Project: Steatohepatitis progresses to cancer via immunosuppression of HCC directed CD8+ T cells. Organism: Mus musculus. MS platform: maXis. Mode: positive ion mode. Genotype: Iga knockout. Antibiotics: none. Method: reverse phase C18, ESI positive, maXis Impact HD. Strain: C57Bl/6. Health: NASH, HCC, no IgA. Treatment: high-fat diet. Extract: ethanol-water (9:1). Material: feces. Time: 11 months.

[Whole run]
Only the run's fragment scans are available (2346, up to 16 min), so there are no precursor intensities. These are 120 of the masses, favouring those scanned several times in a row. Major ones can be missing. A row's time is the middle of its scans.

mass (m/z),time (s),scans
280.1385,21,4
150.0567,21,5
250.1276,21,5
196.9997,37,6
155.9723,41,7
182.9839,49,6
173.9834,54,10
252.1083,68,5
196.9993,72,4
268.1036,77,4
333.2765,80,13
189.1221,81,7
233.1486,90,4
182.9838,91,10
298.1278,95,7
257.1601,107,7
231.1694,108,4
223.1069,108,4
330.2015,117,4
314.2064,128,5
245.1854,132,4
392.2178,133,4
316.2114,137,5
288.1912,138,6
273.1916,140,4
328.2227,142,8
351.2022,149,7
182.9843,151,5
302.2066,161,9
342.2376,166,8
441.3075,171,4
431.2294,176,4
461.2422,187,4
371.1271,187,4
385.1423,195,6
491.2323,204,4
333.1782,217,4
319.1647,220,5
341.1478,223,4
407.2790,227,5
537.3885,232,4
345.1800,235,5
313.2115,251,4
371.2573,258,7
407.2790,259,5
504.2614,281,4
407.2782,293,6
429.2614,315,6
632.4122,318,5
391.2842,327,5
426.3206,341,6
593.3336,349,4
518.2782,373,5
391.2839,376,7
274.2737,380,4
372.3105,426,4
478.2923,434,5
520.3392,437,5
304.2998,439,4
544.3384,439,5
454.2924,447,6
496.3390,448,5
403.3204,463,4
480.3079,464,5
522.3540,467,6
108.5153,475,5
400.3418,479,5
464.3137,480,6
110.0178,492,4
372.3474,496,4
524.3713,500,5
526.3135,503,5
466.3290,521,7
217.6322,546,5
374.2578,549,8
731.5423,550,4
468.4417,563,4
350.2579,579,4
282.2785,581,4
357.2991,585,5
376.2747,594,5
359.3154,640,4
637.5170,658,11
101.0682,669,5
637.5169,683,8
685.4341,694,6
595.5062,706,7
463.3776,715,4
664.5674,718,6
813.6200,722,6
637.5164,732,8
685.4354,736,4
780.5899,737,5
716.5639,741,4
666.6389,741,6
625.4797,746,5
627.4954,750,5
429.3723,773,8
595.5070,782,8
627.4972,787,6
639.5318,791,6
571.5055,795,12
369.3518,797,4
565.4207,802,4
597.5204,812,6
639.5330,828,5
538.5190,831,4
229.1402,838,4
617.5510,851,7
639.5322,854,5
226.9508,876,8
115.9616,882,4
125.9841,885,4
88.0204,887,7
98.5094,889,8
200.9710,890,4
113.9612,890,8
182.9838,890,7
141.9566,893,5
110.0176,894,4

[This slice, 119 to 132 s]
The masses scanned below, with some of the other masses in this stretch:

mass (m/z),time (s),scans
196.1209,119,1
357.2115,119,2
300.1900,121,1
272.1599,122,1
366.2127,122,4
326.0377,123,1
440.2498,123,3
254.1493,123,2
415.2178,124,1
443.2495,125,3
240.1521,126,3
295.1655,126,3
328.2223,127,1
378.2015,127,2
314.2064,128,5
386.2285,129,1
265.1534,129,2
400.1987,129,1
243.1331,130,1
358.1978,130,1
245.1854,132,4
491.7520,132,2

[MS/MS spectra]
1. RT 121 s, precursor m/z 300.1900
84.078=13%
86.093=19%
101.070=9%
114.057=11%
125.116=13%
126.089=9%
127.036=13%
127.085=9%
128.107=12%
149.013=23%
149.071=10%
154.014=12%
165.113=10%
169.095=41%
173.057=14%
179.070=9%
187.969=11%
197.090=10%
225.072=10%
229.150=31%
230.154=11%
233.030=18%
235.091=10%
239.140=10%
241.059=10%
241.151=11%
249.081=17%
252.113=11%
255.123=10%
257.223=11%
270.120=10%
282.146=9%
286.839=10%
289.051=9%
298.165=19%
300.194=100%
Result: Low-mass fragments fit 101.070 C4H9N2O+.

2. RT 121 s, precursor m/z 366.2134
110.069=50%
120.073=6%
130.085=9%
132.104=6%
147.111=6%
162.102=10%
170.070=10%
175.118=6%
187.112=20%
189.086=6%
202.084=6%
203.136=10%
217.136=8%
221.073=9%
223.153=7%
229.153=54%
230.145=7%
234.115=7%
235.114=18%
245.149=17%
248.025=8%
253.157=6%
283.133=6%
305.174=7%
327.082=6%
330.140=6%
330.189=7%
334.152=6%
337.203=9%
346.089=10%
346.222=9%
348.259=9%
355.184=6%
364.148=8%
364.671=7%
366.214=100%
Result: Ion formula probably C17H28N5O4+.

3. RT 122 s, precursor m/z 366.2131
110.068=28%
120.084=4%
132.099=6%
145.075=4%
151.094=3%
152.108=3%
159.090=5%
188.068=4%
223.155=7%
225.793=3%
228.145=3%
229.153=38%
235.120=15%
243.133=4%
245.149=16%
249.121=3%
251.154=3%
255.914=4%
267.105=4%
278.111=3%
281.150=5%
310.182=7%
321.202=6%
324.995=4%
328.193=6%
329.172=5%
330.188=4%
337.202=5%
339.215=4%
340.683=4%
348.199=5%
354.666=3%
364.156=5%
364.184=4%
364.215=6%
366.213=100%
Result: Ion formula probably C17H28N5O4+.

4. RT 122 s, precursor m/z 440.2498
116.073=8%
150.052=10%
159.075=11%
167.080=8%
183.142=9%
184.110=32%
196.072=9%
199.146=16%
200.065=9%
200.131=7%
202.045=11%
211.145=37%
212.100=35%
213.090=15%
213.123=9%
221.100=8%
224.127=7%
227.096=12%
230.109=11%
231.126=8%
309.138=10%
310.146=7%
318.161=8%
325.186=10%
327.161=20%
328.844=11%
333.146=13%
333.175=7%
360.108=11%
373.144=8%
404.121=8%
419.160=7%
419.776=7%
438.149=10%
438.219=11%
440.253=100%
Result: C20H34N5O6+; most likely C20H33N5O6 as [M+H]+. No structure assigned. A better scan would help confirm this.
Fragment ions:
  167.080 C6H9N5O+•
  196.072 C8H10N3O3+
  200.131 C13H16N2+•
  202.045 C6H8N3O5+
  211.145 C11H19N2O2+
  213.123 C10H17N2O3+
  224.127 C12H18NO3+
  231.126 C14H17NO2+•
  325.186 C15H25N4O4+
  333.146 C17H21N2O5+
  333.175 C13H25N4O6+
  440.253 C20H34N5O6+ (precursor)

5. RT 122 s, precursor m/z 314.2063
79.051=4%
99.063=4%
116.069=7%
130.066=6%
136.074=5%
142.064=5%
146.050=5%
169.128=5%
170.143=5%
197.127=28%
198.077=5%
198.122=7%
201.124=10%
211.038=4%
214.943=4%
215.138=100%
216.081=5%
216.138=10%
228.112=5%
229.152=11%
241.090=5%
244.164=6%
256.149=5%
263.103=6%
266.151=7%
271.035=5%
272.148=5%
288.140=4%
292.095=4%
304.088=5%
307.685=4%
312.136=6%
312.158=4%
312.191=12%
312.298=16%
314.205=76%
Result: Ion formula probably C15H28N3O4+.
Fragment ions:
  197.127 C10H17N2O2+
  198.077 C9H12NO4+
  201.124 C9H17N2O3+
  215.138 C10H19N2O3+ loss of C5H9NO
  216.138 C14H18NO+
  244.164 C11H22N3O3+ loss of C4H6O
  266.151 C13H20N3O3+
  314.205 C15H28N3O4+ (precursor)
Structure candidates for C15H27N3O4 [M+H]+, most likely first:
  Val-Pro-Val, CC(C)C(N)C(=O)N1CCCC1C(=O)NC(C(=O)O)C(C)C 0.35
  something else 0.65

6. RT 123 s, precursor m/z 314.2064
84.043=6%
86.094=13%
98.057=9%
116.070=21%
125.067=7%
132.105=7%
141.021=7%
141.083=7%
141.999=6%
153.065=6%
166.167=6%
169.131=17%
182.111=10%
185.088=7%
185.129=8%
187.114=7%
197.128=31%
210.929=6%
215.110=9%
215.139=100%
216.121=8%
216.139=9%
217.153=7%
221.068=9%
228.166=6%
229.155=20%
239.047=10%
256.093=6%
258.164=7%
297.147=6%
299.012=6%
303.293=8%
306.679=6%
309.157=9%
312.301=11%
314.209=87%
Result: C15H28N3O4+; most likely C15H27N3O4 as [M+H]+. No structure assigned.
Fragment ions:
  116.070 C5H10NO2+
  153.065 C7H9N2O2+
  185.129 C9H17N2O2+
  197.128 C10H17N2O2+
  215.139 C10H19N2O3+ loss of C5H9NO
  217.153 C10H21N2O3+ loss of C5H7NO
  229.155 C11H21N2O3+ loss of C4H7NO
  314.209 C15H28N3O4+ (precursor)
Structure candidates for C15H27N3O4 [M+H]+, most likely first:
  Val-Pro-Val, CC(C)C(N)C(=O)N1CCCC1C(=O)NC(C(=O)O)C(C)C 0.38
  CCOC(=O)C(C)NC(=O)C1CCCN1C(=O)C(N)C(C)C (in silico) 0.03
  something else 0.59

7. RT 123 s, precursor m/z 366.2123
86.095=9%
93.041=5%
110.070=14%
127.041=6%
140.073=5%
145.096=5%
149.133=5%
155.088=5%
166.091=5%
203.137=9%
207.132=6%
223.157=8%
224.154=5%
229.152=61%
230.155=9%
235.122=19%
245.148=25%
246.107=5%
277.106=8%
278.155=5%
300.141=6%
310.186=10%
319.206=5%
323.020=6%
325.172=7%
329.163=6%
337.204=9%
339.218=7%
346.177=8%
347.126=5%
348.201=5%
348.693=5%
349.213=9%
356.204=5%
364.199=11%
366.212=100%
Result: Ion formula probably C17H28N5O4+.

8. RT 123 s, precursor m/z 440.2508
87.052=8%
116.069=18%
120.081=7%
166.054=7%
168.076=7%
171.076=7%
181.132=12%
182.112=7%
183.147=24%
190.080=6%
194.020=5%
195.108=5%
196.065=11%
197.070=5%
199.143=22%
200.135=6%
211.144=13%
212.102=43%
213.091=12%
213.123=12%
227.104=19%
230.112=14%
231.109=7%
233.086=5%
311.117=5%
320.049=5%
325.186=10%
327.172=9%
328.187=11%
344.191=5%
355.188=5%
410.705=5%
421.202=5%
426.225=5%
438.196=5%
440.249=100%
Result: C20H34N5O6+; most likely C20H33N5O6 as [M+H]+. No structure assigned. A better scan would help confirm this.
Fragment ions:
  120.081 C8H10N+
  171.076 C7H11N2O3+
  181.132 C8H15N5+•
  194.020 C7H4N3O4+
  195.108 C5H15N4O4+
  211.144 C11H19N2O2+
  212.102 C9H14N3O3+
  213.091 C14H13O2+
  213.123 C10H17N2O3+
  227.104 C13H13N3O+•
  231.109 C8H15N4O4+
  325.186 C15H25N4O4+
  327.172 C19H23N2O3+
  328.187 C15H26N3O5+
  344.191 C14H26N5O5+ loss of C6H8O
  355.188 C17H27N2O6+ loss of C3H7N3
  440.249 C20H34N5O6+ (precursor)

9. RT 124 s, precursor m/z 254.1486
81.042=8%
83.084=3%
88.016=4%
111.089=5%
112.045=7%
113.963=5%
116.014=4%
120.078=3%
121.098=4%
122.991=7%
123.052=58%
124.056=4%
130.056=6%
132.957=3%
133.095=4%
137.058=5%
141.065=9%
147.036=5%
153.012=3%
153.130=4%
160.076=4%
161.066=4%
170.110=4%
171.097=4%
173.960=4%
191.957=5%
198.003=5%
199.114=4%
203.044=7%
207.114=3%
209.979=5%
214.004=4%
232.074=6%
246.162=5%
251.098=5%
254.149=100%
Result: The ion is C12H20N3O3+. A better scan would help confirm this.

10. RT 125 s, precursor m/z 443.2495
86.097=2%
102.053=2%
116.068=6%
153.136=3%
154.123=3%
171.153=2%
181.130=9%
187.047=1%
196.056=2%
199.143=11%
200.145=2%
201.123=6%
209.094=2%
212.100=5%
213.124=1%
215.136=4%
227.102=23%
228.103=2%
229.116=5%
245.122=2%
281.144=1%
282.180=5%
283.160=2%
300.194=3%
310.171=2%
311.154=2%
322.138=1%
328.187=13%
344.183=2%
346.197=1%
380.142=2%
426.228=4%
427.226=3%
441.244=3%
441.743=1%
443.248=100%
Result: C20H35N4O7+; most likely C20H34N4O7 as [M+H]+. No structure assigned.
Fragment ions:
  86.097 C5H12N+
  154.123 C9H16NO+
  181.130 C5H17N4O3+
  187.047 C5H7N4O4+
  196.056 C4H10N3O6+
  199.143 C10H19N2O2+
  201.123 C9H17N2O3+
  213.124 C10H17N2O3+
  227.102 C10H15N2O4+
  281.144 C9H21N4O6+
  282.180 C14H24N3O3+
  283.160 C9H23N4O6+
  311.154 C10H23N4O7+
  328.187 C15H26N3O5+
  346.197 C15H28N3O6+ loss of C5H7NO
  443.248 C20H35N4O7+ (precursor)

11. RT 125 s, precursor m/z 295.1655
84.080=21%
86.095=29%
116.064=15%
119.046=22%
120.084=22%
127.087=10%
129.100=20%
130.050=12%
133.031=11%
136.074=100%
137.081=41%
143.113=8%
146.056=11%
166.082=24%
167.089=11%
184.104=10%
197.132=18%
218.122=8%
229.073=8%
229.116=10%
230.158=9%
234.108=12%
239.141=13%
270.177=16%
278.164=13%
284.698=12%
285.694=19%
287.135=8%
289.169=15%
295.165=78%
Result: Tentatively H-Tyr-Leu-OH, CC(C)CC(NC(=O)C(N)Cc1ccc(O)cc1)C(=O)O or a related isomer (C15H22N2O4, [M+H]+).

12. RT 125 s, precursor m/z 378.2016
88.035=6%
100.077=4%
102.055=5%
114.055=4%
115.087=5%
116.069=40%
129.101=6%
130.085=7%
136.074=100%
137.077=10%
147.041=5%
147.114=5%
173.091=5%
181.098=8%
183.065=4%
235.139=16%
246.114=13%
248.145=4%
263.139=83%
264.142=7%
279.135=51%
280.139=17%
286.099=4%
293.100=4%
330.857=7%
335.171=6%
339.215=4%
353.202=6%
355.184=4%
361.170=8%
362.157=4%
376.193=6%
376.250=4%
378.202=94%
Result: Ion formula probably C19H28N3O5+. A better scan would help confirm this.

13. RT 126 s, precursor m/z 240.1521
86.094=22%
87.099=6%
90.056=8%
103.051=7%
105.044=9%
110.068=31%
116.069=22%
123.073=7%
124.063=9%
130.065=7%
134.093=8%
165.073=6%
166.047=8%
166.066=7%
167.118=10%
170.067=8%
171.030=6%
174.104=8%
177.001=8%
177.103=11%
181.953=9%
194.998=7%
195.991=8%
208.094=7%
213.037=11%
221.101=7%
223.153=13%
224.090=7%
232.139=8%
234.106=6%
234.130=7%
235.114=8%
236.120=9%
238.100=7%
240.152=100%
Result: No confident match or formula.

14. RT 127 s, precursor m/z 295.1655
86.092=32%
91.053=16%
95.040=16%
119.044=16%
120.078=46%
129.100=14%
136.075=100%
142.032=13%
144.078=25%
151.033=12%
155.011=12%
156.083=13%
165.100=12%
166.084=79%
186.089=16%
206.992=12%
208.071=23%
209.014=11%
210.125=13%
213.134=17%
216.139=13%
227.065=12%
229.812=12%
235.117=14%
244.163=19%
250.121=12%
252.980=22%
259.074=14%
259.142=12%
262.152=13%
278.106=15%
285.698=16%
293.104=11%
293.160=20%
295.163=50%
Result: Tentatively H-Leu-Tyr-OH, CC(C)CC(N)C(=O)NC(Cc1ccc(O)cc1)C(=O)O or a related isomer (C15H22N2O4, [M+H]+).

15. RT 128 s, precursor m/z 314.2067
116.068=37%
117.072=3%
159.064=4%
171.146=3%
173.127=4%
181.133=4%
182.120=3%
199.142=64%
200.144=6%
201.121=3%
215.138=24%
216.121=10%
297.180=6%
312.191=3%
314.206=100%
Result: Ion formula probably C15H28N3O4+. A better scan would help confirm this.

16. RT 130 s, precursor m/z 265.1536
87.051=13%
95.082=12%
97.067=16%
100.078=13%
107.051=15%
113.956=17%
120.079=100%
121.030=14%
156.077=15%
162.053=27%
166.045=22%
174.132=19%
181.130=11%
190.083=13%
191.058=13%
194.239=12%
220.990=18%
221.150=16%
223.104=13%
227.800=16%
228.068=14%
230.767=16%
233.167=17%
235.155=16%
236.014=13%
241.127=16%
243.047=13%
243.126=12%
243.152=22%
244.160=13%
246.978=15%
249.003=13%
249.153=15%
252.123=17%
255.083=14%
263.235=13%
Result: The ion is C14H21N2O3+. A better scan would help confirm this.

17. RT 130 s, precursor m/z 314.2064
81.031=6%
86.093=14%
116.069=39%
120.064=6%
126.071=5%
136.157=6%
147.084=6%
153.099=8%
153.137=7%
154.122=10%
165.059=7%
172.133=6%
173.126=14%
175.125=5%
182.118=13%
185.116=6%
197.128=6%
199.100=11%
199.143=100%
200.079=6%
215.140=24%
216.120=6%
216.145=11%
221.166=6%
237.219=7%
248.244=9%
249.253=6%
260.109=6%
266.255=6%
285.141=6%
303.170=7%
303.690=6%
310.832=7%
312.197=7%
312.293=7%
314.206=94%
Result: Ion formula probably C15H28N3O4+.
Fragment ions:
  154.122 C9H16NO+
  172.133 C9H18NO2+
  182.118 C10H16NO2+
  197.128 C10H17N2O2+
  199.100 C13H13NO+•
  199.143 C10H19N2O2+
  215.140 C10H19N2O3+ loss of C5H9NO
  314.206 C15H28N3O4+ (precursor)

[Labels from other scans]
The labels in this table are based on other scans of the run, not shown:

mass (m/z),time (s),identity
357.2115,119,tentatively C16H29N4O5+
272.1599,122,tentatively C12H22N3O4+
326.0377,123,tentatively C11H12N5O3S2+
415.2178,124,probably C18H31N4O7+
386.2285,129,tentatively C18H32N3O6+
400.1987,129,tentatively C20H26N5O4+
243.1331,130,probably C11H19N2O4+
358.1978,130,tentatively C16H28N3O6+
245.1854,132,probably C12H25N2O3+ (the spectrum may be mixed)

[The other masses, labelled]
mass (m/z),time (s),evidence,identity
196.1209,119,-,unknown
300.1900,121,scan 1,unknown
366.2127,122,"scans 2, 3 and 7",tentatively C17H28N5O4+
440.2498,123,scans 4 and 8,probably C20H33N5O6 [M+H]+
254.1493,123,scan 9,probably C12H20N3O3+
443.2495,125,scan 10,probably C20H34N4O7 [M+H]+
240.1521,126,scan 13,unknown
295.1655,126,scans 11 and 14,"tentatively H-Tyr-Leu-OH or an isomer, C15H22N2O4 [M+H]+"
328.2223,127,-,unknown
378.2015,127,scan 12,tentatively C19H28N3O5+
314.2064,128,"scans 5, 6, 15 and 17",probably C15H27N3O4 [M+H]+
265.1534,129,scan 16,probably C14H21N2O3+
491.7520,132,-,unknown